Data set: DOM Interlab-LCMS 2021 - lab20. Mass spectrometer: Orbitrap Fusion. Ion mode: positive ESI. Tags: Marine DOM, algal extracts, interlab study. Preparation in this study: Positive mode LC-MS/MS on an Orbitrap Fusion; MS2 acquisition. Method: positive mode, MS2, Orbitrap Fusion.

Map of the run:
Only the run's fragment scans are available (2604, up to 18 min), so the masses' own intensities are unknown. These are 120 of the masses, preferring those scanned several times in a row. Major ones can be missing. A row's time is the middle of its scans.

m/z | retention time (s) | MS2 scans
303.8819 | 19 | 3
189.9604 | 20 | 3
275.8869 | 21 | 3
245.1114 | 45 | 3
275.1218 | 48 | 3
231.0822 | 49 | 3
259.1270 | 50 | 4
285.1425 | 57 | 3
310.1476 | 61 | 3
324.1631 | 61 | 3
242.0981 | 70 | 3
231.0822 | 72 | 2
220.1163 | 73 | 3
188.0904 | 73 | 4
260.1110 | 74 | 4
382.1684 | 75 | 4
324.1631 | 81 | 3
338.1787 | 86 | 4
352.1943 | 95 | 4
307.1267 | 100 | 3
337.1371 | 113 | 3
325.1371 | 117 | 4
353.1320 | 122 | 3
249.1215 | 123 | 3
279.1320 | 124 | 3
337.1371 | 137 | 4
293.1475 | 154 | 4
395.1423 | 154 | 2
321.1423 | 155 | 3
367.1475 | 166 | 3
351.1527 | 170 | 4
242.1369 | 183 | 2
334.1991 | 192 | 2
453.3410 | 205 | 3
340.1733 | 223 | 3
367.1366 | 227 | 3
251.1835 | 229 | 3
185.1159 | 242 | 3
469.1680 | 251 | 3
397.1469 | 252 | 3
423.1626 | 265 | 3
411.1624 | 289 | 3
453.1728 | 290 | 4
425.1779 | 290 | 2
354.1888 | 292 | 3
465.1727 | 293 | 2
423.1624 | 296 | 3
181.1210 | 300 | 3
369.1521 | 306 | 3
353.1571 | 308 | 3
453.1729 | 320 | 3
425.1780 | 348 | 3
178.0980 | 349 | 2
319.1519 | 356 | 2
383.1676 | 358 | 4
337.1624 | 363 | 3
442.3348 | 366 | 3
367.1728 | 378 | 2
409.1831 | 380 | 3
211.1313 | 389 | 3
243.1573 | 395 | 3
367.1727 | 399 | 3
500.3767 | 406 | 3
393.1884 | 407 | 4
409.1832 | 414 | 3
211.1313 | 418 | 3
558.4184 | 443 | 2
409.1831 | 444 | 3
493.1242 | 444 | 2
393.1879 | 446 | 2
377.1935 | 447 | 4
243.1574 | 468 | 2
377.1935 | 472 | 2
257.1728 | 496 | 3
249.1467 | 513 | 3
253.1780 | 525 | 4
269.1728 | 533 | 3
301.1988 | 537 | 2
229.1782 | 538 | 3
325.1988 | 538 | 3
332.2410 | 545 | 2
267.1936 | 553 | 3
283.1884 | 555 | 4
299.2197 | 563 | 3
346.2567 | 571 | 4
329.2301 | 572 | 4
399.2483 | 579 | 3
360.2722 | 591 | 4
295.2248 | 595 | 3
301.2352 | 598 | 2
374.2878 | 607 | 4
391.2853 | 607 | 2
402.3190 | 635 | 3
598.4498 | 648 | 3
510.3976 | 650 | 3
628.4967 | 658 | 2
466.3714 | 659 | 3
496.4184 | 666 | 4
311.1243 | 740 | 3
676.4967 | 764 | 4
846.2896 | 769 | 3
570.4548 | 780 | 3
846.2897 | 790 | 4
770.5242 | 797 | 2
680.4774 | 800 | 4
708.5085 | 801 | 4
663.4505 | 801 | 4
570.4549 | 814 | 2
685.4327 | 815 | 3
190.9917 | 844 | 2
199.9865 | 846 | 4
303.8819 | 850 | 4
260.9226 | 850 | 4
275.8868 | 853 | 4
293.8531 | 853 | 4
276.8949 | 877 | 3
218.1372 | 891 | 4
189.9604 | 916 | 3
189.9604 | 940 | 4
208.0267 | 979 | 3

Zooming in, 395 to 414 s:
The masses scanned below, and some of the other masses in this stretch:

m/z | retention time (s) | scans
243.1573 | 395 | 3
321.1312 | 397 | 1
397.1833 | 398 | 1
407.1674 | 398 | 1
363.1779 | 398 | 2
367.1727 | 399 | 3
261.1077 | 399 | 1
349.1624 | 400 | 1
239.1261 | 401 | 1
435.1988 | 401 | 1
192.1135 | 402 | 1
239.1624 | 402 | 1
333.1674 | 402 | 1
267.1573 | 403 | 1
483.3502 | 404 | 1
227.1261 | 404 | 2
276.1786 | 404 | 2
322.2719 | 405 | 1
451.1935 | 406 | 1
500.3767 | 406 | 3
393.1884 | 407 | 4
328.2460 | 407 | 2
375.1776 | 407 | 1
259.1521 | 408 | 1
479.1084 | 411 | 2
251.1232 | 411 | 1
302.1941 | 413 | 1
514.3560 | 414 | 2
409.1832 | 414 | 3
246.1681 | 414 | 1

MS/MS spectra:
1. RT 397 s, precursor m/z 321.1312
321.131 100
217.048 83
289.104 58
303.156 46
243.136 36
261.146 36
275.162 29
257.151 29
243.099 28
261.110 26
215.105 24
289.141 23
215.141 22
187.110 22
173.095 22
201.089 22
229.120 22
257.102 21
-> C17H21O6+; most likely C17H20O6 as [M+H]+. No structure assigned.
Annotated peaks:
m/z 321.131 precursor
m/z 289.104 C16H17O5+ (CH4O lost)
m/z 261.110 C15H17O4+ (C2H4O2 lost)
m/z 243.136 C16H19O2+ (CH2O4 lost)
m/z 243.099 C15H15O3+ (C2H6O3 lost)
m/z 229.120 C15H17O2+ (C2H4O4 lost)
m/z 217.048 C12H9O4+
m/z 215.141 C15H19O+
m/z 215.105 C14H15O2+
m/z 201.089 C13H13O2+
m/z 187.110 C13H15O+
m/z 173.095 C12H13O+

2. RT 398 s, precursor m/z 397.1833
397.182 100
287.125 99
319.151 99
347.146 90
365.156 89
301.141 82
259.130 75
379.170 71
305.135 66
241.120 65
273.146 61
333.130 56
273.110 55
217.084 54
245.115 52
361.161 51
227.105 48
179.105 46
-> C20H29O8+; most likely C20H28O8 as [M+H]+. No structure assigned.
Annotated peaks:
m/z 397.182 precursor
m/z 365.156 C19H25O7+ (CH4O lost)
m/z 361.161 C20H25O6+ (2 H2O lost)
m/z 347.146 C19H23O6+
m/z 333.130 C18H21O6+
m/z 319.151 C18H23O5+ (C2H6O3 lost)
m/z 305.135 C17H21O5+ (C3H8O3 lost)
m/z 301.141 C18H21O4+
m/z 287.125 C17H19O4+
m/z 273.146 C17H21O3+
m/z 259.130 C16H19O3+
m/z 245.115 C15H17O3+
m/z 217.084 C13H13O3+
m/z 179.105 C11H15O2+

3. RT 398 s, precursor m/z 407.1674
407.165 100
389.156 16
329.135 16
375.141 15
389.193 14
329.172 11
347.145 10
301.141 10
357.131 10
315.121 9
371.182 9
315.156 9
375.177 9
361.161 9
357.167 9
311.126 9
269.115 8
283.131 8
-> C21H27O8+; most likely C21H26O8 as [M+H]+. No structure assigned.
Annotated peaks:
m/z 407.165 precursor
m/z 389.156 C21H25O7+ (H2O lost)
m/z 375.141 C20H23O7+ (CH4O lost)
m/z 361.161 C20H25O6+ (CH2O2 lost)
m/z 357.131 C20H21O6+
m/z 347.145 C19H23O6+ (C2H4O2 lost)
m/z 329.172 C20H25O4+ (CH2O4 lost)
m/z 329.135 C19H21O5+ (C2H6O3 lost)
m/z 315.156 C19H23O4+ (C2H4O4 lost)
m/z 315.121 C18H19O5+ (C3H8O3 lost)
m/z 311.126 C19H19O4+
m/z 301.141 C18H21O4+
m/z 283.131 C18H19O3+
m/z 269.115 C17H17O3+

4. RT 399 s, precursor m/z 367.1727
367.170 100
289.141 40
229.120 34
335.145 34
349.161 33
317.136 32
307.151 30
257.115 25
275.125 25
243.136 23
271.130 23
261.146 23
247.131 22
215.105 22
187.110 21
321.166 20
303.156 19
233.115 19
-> C19H27O7+; most likely C19H26O7 as [M+H]+. No structure assigned.
Annotated peaks:
m/z 367.170 precursor
m/z 349.161 C19H25O6+ (H2O lost)
m/z 335.145 C18H23O6+ (CH4O lost)
m/z 321.166 C18H25O5+ (CH2O2 lost)
m/z 317.136 C18H21O5+
m/z 307.151 C17H23O5+ (C2H4O2 lost)
m/z 303.156 C18H23O4+ (CH2O2 + H2O lost)
m/z 289.141 C17H21O4+ (C2H6O3 lost)
m/z 275.125 C16H19O4+ (C3H8O3 lost)
m/z 271.130 C17H19O3+
m/z 261.146 C16H21O3+
m/z 257.115 C16H17O3+
m/z 247.131 C15H19O3+
m/z 243.136 C16H19O2+
m/z 233.115 C14H17O3+
m/z 229.120 C15H17O2+
m/z 215.105 C14H15O2+
m/z 187.110 C13H15O+

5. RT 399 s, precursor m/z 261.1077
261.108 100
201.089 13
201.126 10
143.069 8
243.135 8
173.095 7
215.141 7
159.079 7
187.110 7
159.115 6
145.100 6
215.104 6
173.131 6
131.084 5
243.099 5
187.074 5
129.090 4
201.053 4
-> Tentative composition C13H18NaO4+.
Annotated peaks:
m/z 261.108 precursor
m/z 201.089 C13H13O2+
m/z 187.110 C13H15O+
m/z 187.074 C12H11O2+
m/z 173.095 C12H13O+
m/z 159.115 C12H15+
m/z 159.079 C11H11O+
m/z 145.100 C11H13+
m/z 143.069 C7H11O3+
m/z 131.084 C10H11+
m/z 129.090 C7H13O2+

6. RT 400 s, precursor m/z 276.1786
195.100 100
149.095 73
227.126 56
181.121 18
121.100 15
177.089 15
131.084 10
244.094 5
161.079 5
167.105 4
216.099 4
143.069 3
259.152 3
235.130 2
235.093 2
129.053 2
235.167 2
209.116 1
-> C13H26NO5+; most likely C13H22O5 as [M+NH4]+. No structure assigned. Likely class: Fatty Acyls.
Annotated peaks:
m/z 227.126 C12H19O4+
m/z 195.100 C11H15O3+
m/z 181.121 C11H17O2+
m/z 177.089 C11H13O2+
m/z 167.105 C10H15O2+
m/z 161.079 C7H13O4+
m/z 149.095 C10H13O+
m/z 131.084 C10H11+
m/z 121.100 C9H13+
Ranked candidates for C13H22O5 [M+NH4]+:
dimethyl 6-oxoundecanedioate, COC(=O)CCCCC(=O)CCCCC(=O)OC 0.24
something else 0.76

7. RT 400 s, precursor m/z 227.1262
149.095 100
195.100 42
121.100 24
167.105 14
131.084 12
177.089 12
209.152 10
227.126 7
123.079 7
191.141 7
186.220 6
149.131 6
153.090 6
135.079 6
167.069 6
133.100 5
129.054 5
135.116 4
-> Ion formula C12H19O4+; adduct and structure open.
Annotated peaks:
m/z 227.126 precursor
m/z 195.100 C11H15O3+ (CH4O lost)
m/z 177.089 C11H13O2+
m/z 167.105 C10H15O2+ (C2H4O2 lost)
m/z 167.069 C9H11O3+ (C3H8O lost)
m/z 153.090 C9H13O2+ (C3H6O2 lost)
m/z 149.131 C11H17+ (CH2O4 lost)
m/z 149.095 C10H13O+ (C2H6O3 lost)
m/z 135.116 C10H15+ (C2H4O4 lost)
m/z 135.079 C9H11O+ (C3H8O3 lost)
m/z 133.100 C10H13+ (C2H6O4 lost)
m/z 131.084 C10H11+
m/z 129.054 C6H9O3+ (C6H10O lost)
m/z 123.079 C8H11O+
m/z 121.100 C9H13+

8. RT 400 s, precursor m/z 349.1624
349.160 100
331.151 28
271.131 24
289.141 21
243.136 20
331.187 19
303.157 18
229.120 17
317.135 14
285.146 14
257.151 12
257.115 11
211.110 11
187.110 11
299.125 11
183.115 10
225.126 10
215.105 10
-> Ion formula C19H25O6+; adduct and structure open.
Annotated peaks:
m/z 349.160 precursor
m/z 331.151 C19H23O5+ (H2O lost)
m/z 317.135 C18H21O5+ (CH4O lost)
m/z 303.157 C18H23O4+ (CH2O2 lost)
m/z 299.125 C18H19O4+
m/z 289.141 C17H21O4+ (C2H4O2 lost)
m/z 285.146 C18H21O3+ (CH2O2 + H2O lost)
m/z 271.131 C17H19O3+ (C2H6O3 lost)
m/z 257.151 C17H21O2+ (C2H4O4 lost)
m/z 257.115 C16H17O3+ (C3H8O3 lost)
m/z 243.136 C16H19O2+
m/z 229.120 C15H17O2+
m/z 225.126 C16H17O+
m/z 215.105 C14H15O2+
m/z 211.110 C15H15O+
m/z 187.110 C13H15O+
m/z 183.115 C14H15+

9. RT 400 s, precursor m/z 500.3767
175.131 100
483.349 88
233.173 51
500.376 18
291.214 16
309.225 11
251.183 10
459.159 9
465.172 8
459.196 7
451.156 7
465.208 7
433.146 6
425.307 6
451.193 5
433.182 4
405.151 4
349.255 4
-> Likely PPG (8), CC(O)COC(C)COC(C)COC(C)COC(C)COC(C)COC(C)COC(C)CO or a close isomer (C24H50O9, [M+NH4]+).
Annotated peaks:
m/z 500.376 precursor
m/z 483.349 C24H51O9+ (NH3 lost)
m/z 425.307 C21H45O8+ (C3H9NO lost)
m/z 309.225 C15H33O6+
m/z 251.183 C12H27O5+
m/z 233.173 C12H25O4+
m/z 175.131 C9H19O3+
Ranked candidates for C24H50O9 [M+NH4]+:
PPG (8), CC(O)COC(C)COC(C)COC(C)COC(C)COC(C)COC(C)COC(C)CO 0.14
OCCCOCCCOCCCOCCCOCCCOCCCOCCCOCCCO 0.04
something else 0.82

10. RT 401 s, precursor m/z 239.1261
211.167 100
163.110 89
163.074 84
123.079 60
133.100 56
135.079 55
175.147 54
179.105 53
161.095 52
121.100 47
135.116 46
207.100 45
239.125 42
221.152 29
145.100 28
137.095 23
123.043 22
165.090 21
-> C13H19O4+; most likely C13H18O4 as [M+H]+. No structure assigned.
Annotated peaks:
m/z 239.125 precursor
m/z 207.100 C12H15O3+ (CH4O lost)
m/z 179.105 C11H15O2+ (C2H4O2 lost)
m/z 165.090 C10H13O2+ (C3H6O2 lost)
m/z 163.110 C11H15O+ (C2H4O3 lost)
m/z 163.074 C10H11O2+ (C3H8O2 lost)
m/z 161.095 C11H13O+ (C2H6O3 lost)
m/z 145.100 C11H13+ (C2H6O4 lost)
m/z 137.095 C9H13O+
m/z 135.116 C10H15+
m/z 135.079 C9H11O+
m/z 133.100 C10H13+
m/z 123.079 C8H11O+
m/z 123.043 C7H7O2+
m/z 121.100 C9H13+

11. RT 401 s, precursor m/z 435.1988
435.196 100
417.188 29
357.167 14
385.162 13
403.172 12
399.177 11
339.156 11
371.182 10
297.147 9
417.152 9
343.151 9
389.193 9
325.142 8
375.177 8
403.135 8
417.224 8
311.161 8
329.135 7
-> C23H31O8+; most likely C23H30O8 as [M+H]+. No structure assigned.
Annotated peaks:
m/z 435.196 precursor
m/z 417.188 C23H29O7+ (H2O lost)
m/z 403.172 C22H27O7+ (CH4O lost)
m/z 399.177 C23H27O6+ (2 H2O lost)
m/z 389.193 C22H29O6+ (CH2O2 lost)
m/z 385.162 C22H25O6+
m/z 375.177 C21H27O6+ (C2H4O2 lost)
m/z 371.182 C22H27O5+ (CH2O2 + H2O lost)
m/z 357.167 C21H25O5+ (C2H6O3 lost)
m/z 343.151 C20H23O5+ (C3H8O3 lost)
m/z 339.156 C21H23O4+
m/z 329.135 C19H21O5+
m/z 311.161 C20H23O3+
m/z 297.147 C19H21O3+

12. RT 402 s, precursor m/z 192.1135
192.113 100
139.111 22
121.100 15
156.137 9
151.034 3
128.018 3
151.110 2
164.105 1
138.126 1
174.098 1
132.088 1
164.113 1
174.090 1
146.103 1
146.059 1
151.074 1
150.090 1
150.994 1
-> Mass differences fit HCl to 156.137. By mass alone: 164.105 C10H14NO+, 156.137 C9H18NO+, 151.110 C10H15O+, 139.111 C9H15O+, 121.100 C9H13+.

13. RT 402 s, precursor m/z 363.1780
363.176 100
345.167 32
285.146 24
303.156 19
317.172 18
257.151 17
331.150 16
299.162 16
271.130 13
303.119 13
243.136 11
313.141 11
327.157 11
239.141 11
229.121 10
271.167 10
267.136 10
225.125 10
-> C20H27O6+; most likely C20H26O6 as [M+H]+. No structure assigned.
Annotated peaks:
m/z 363.176 precursor
m/z 345.167 C20H25O5+ (H2O lost)
m/z 331.150 C19H23O5+ (CH4O lost)
m/z 327.157 C20H23O4+ (2 H2O lost)
m/z 317.172 C19H25O4+ (CH2O2 lost)
m/z 313.141 C19H21O4+
m/z 303.156 C18H23O4+ (C2H4O2 lost)
m/z 303.119 C17H19O5+ (C3H8O lost)
m/z 299.162 C19H23O3+ (CH2O2 + H2O lost)
m/z 285.146 C18H21O3+ (C2H6O3 lost)
m/z 271.167 C18H23O2+ (C2H4O4 lost)
m/z 271.130 C17H19O3+ (C3H8O3 lost)
m/z 267.136 C18H19O2+
m/z 257.151 C17H21O2+
m/z 243.136 C16H19O2+
m/z 239.141 C17H19O+
m/z 229.121 C15H17O2+
m/z 225.125 C16H17O+

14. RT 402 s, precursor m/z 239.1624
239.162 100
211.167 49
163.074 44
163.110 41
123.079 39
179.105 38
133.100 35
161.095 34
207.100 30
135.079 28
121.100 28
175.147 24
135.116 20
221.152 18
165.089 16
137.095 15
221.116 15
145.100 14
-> Ion formula C14H23O3+; adduct and structure open.
Annotated peaks:
m/z 239.162 precursor
m/z 221.152 C14H21O2+ (H2O lost)
m/z 211.167 C13H23O2+ (CO lost)
m/z 179.105 C11H15O2+ (C3H8O lost)
m/z 175.147 C13H19+ (CH2O2 + H2O lost)
m/z 165.089 C10H13O2+ (C4H10O lost)
m/z 163.110 C11H15O+ (C3H8O2 lost)
m/z 161.095 C11H13O+
m/z 145.100 C11H13+
m/z 137.095 C9H13O+
m/z 135.116 C10H15+
m/z 135.079 C9H11O+
m/z 133.100 C10H13+
m/z 123.079 C8H11O+
m/z 121.100 C9H13+

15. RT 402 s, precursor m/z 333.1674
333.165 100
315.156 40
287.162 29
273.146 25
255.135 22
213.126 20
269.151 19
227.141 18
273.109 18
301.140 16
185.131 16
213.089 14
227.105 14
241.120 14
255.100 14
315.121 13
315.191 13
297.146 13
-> Ion formula C19H25O5+; adduct and structure open.
Annotated peaks:
m/z 333.165 precursor
m/z 315.156 C19H23O4+ (H2O lost)
m/z 301.140 C18H21O4+ (CH4O lost)
m/z 297.146 C19H21O3+ (2 H2O lost)
m/z 287.162 C18H23O3+ (CH2O2 lost)
m/z 273.146 C17H21O3+ (C2H4O2 lost)
m/z 273.109 C16H17O4+ (C3H8O lost)
m/z 269.151 C18H21O2+ (CH2O2 + H2O lost)
m/z 255.135 C17H19O2+ (C2H6O3 lost)
m/z 255.100 C16H15O3+
m/z 241.120 C16H17O2+ (C3H8O3 lost)
m/z 227.141 C16H19O+
m/z 227.105 C15H15O2+
m/z 213.126 C15H17O+
m/z 213.089 C14H13O2+
m/z 185.131 C14H17+

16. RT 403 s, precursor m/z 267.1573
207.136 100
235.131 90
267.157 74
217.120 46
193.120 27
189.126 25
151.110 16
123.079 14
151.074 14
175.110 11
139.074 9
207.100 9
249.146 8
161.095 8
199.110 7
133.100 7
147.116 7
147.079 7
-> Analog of Methyl jasmonate (CCC=CCC1C(=O)CCC1CC(=O)OC); mass difference +42.0106, +C2H2O. Likely C15H22O4, observed as [M+H]+. The scaffold is a hypothesis.
Annotated peaks:
m/z 267.157 precursor
m/z 249.146 C15H21O3+ (H2O lost)
m/z 235.131 C14H19O3+ (CH4O lost)
m/z 217.120 C14H17O2+
m/z 207.136 C13H19O2+ (C2H4O2 lost)
m/z 207.100 C12H15O3+ (C3H8O lost)
m/z 193.120 C12H17O2+ (C3H6O2 lost)
m/z 189.126 C13H17O+ (C2H6O3 lost)
m/z 175.110 C12H15O+ (C3H8O3 lost)
m/z 161.095 C11H13O+
m/z 151.110 C10H15O+
m/z 151.074 C9H11O2+
m/z 147.116 C11H15+
m/z 147.079 C10H11O+
m/z 139.074 C8H11O2+
m/z 133.100 C10H13+
m/z 123.079 C8H11O+

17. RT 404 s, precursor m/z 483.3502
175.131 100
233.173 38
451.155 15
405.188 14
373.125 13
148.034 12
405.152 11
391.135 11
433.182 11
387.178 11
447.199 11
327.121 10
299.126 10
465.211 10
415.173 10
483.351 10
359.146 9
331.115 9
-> Elutes with scan 9, and the two masses fit one molecule, C24H50O9, as [M+NH4]+ there and [M+H]+ here. That would make the ion C24H51O9+.

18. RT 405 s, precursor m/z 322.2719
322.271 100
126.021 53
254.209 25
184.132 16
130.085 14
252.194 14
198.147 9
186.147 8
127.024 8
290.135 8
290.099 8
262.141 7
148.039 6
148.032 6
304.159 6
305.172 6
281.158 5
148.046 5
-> Mass differences fit C5H8 to 254.209. By mass alone: 130.085 C6H12NO2+.

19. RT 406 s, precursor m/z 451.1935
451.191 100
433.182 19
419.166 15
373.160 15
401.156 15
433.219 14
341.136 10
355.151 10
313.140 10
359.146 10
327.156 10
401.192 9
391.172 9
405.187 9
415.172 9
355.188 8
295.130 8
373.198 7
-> C23H31O9+; most likely C23H30O9 as [M+H]+. No structure assigned.
Annotated peaks:
m/z 451.191 precursor
m/z 433.182 C23H29O8+ (H2O lost)
m/z 419.166 C22H27O8+ (CH4O lost)
m/z 415.172 C23H27O7+ (2 H2O lost)
m/z 405.187 C22H29O7+ (CH2O2 lost)
m/z 401.156 C22H25O7+
m/z 391.172 C21H27O7+ (C2H4O2 lost)
m/z 373.198 C22H29O5+ (CH2O4 lost)
m/z 373.160 C21H25O6+ (C2H6O3 lost)
m/z 359.146 C20H23O6+ (C3H8O3 lost)
m/z 355.188 C22H27O4+ (CH4O5 lost)
m/z 355.151 C21H23O5+
m/z 341.136 C20H21O5+
m/z 327.156 C20H23O4+
m/z 313.140 C19H21O4+

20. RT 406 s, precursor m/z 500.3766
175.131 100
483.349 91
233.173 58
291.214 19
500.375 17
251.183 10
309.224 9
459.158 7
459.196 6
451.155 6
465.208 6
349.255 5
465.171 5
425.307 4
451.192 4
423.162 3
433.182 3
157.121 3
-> Likely PPG (8), CC(O)COC(C)COC(C)COC(C)COC(C)COC(C)COC(C)COC(C)CO or a close isomer (C24H50O9, [M+NH4]+).
Annotated peaks:
m/z 500.375 precursor
m/z 483.349 C24H51O9+ (NH3 lost)
m/z 425.307 C21H45O8+ (C3H9NO lost)
m/z 309.224 C15H33O6+
m/z 251.183 C12H27O5+
m/z 233.173 C12H25O4+
m/z 175.131 C9H19O3+
Ranked candidates for C24H50O9 [M+NH4]+:
PPG (8), CC(O)COC(C)COC(C)COC(C)COC(C)COC(C)COC(C)COC(C)CO 0.14
OCCCOCCCOCCCOCCCOCCCOCCCOCCCOCCCO 0.04
something else 0.82

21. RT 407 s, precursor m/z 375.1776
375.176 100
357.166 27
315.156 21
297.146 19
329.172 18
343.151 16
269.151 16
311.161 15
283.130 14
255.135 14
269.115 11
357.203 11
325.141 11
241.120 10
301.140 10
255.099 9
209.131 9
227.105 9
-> Ion formula C21H27O6+; adduct and structure open.
Annotated peaks:
m/z 375.176 precursor
m/z 357.166 C21H25O5+ (H2O lost)
m/z 343.151 C20H23O5+ (CH4O lost)
m/z 329.172 C20H25O4+ (CH2O2 lost)
m/z 325.141 C20H21O4+
m/z 315.156 C19H23O4+ (C2H4O2 lost)
m/z 311.161 C20H23O3+ (CH2O2 + H2O lost)
m/z 301.140 C18H21O4+ (C3H6O2 lost)
m/z 297.146 C19H21O3+ (C2H6O3 lost)
m/z 283.130 C18H19O3+ (C3H8O3 lost)
m/z 269.151 C18H21O2+
m/z 269.115 C17H17O3+
m/z 255.135 C17H19O2+
m/z 255.099 C16H15O3+
m/z 241.120 C16H17O2+
m/z 227.105 C15H15O2+
m/z 209.131 C16H17+

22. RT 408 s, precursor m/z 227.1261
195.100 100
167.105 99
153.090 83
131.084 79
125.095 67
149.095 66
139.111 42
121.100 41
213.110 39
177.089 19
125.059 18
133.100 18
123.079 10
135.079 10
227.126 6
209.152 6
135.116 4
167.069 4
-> Ion formula C12H19O4+; adduct and structure open.
Annotated peaks:
m/z 227.126 precursor
m/z 213.110 C11H17O4+ (CH2 lost)
m/z 195.100 C11H15O3+ (CH4O lost)
m/z 177.089 C11H13O2+
m/z 167.105 C10H15O2+ (C2H4O2 lost)
m/z 167.069 C9H11O3+ (C3H8O lost)
m/z 153.090 C9H13O2+ (C3H6O2 lost)
m/z 149.095 C10H13O+ (C2H6O3 lost)
m/z 139.111 C9H15O+ (C3H4O3 lost)
m/z 135.116 C10H15+ (C2H4O4 lost)
m/z 135.079 C9H11O+ (C3H8O3 lost)
m/z 133.100 C10H13+ (C2H6O4 lost)
m/z 131.084 C10H11+
m/z 125.095 C8H13O+
m/z 125.059 C7H9O2+
m/z 123.079 C8H11O+
m/z 121.100 C9H13+

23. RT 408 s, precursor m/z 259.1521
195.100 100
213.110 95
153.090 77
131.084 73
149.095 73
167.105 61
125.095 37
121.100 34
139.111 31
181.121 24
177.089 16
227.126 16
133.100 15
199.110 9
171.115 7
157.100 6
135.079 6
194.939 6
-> Elutes with scan 6, and together they fit one molecule, C13H22O5, as [M+NH4]+ there and [M+H]+ here. That would make the ion C13H23O5+.
Annotated peaks:
m/z 227.126 C12H19O4+ (CH4O lost)
m/z 213.110 C11H17O4+ (C2H6O lost)
m/z 195.100 C11H15O3+
m/z 181.121 C11H17O2+ (C2H6O3 lost)
m/z 177.089 C11H13O2+
m/z 167.105 C10H15O2+ (C3H8O3 lost)
m/z 157.100 C12H13+
m/z 153.090 C9H13O2+
m/z 149.095 C10H13O+
m/z 139.111 C9H15O+
m/z 135.079 C9H11O+
m/z 133.100 C10H13+
m/z 131.084 C10H11+
m/z 125.095 C8H13O+
m/z 121.100 C9H13+

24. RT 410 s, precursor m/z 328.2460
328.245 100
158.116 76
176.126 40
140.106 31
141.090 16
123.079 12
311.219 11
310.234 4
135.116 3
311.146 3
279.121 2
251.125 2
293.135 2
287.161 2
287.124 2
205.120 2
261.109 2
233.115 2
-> Level 3: C18H33NO4 | [M+H]+ | CC(C)CC1NC(=O)CCCCCCCC(C)OC(=O)CC1O or isomer.
Annotated peaks:
m/z 328.245 precursor
m/z 310.234 C18H32NO3+ (H2O lost)
m/z 176.126 C8H18NO3+
m/z 158.116 C8H16NO2+
m/z 140.106 C8H14NO+
m/z 135.116 C10H15+
m/z 123.079 C8H11O+

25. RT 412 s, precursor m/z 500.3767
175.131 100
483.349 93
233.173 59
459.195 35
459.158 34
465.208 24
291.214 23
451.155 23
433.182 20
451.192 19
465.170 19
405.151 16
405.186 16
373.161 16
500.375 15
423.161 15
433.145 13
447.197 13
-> Tentatively PPG (8), CC(O)COC(C)COC(C)COC(C)COC(C)COC(C)COC(C)COC(C)CO or a related isomer (C24H50O9, [M+NH4]+).

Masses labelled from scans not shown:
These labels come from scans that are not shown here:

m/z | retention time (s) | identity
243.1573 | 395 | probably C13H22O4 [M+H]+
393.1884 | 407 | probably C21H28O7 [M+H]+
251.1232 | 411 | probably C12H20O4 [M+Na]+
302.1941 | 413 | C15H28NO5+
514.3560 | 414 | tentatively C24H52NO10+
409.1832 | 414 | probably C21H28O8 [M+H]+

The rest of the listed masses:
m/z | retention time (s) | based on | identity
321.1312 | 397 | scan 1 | probably C17H20O6 [M+H]+
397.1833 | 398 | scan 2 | probably C20H28O8 [M+H]+
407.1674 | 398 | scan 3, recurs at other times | probably C21H26O8 [M+H]+ (perhaps background, or a peak's tail)
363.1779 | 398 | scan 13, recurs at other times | probably C20H26O6 [M+H]+ (perhaps background, or a peak's tail)
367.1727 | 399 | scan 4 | probably C19H26O7 [M+H]+
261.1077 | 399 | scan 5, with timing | probably [M+Na]+ of the molecule that gives 239.1261 (C13H18O4)
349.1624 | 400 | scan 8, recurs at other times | C19H25O6+ (perhaps background, or a peak's tail)
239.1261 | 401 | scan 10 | probably C13H18O4 [M+H]+
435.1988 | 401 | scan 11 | probably C23H30O8 [M+H]+
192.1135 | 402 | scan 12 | unknown
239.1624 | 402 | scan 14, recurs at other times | C14H23O3+ (perhaps background, or a peak's tail)
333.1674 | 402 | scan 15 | C19H25O5+
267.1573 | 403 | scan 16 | probably C15H22O4 [M+H]+
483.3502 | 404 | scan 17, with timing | probably [M+H]+ of the molecule that gives 500.3767 (likely PPG (8) or an isomer), usually a lab contaminant
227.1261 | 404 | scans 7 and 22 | C12H19O4+
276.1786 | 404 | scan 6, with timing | probably [M+NH4]+ of the molecule that gives 259.1521 (C13H22O5)
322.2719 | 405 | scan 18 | unknown
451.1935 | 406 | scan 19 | probably C23H30O9 [M+H]+
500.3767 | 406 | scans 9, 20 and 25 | likely PPG (8) or an isomer, C24H50O9 [M+NH4]+, usually a lab contaminant
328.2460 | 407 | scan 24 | tentatively CC(C)CC1NC(=O)CCCCCCCC(C)OC(=O)CC1O or an isomer, C18H33NO4 [M+H]+
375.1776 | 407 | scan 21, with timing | probably [M+H-H2O]+ of the molecule that gives 393.1884 (C21H28O7)
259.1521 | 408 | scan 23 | probably C13H22O5 [M+H]+
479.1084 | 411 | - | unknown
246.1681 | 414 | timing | probably [M+NH4]+ of the molecule that gives 251.1232 (C12H20O4)

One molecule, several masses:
- At 401 s, 2 masses probably come from one molecule, C13H18O4: 239.1261 [M+H]+ and 261.1077 [M+Na]+.
- At 406 s, 2 masses probably come from one molecule, likely PPG (8) or an isomer (C24H50O9), usually a lab contaminant: 500.3767 [M+NH4]+ and 483.3502 [M+H]+.
- At 407 s, 2 masses probably come from one molecule, C21H28O7: 393.1884 [M+H]+ and 375.1776 [M+H-H2O]+.
- At 408 s, 2 masses probably come from one molecule, C13H22O5: 259.1521 [M+H]+ and 276.1786 [M+NH4]+.
- At 411 s, 2 masses probably come from one molecule, C12H20O4: 251.1232 [M+Na]+ and 246.1681 [M+NH4]+.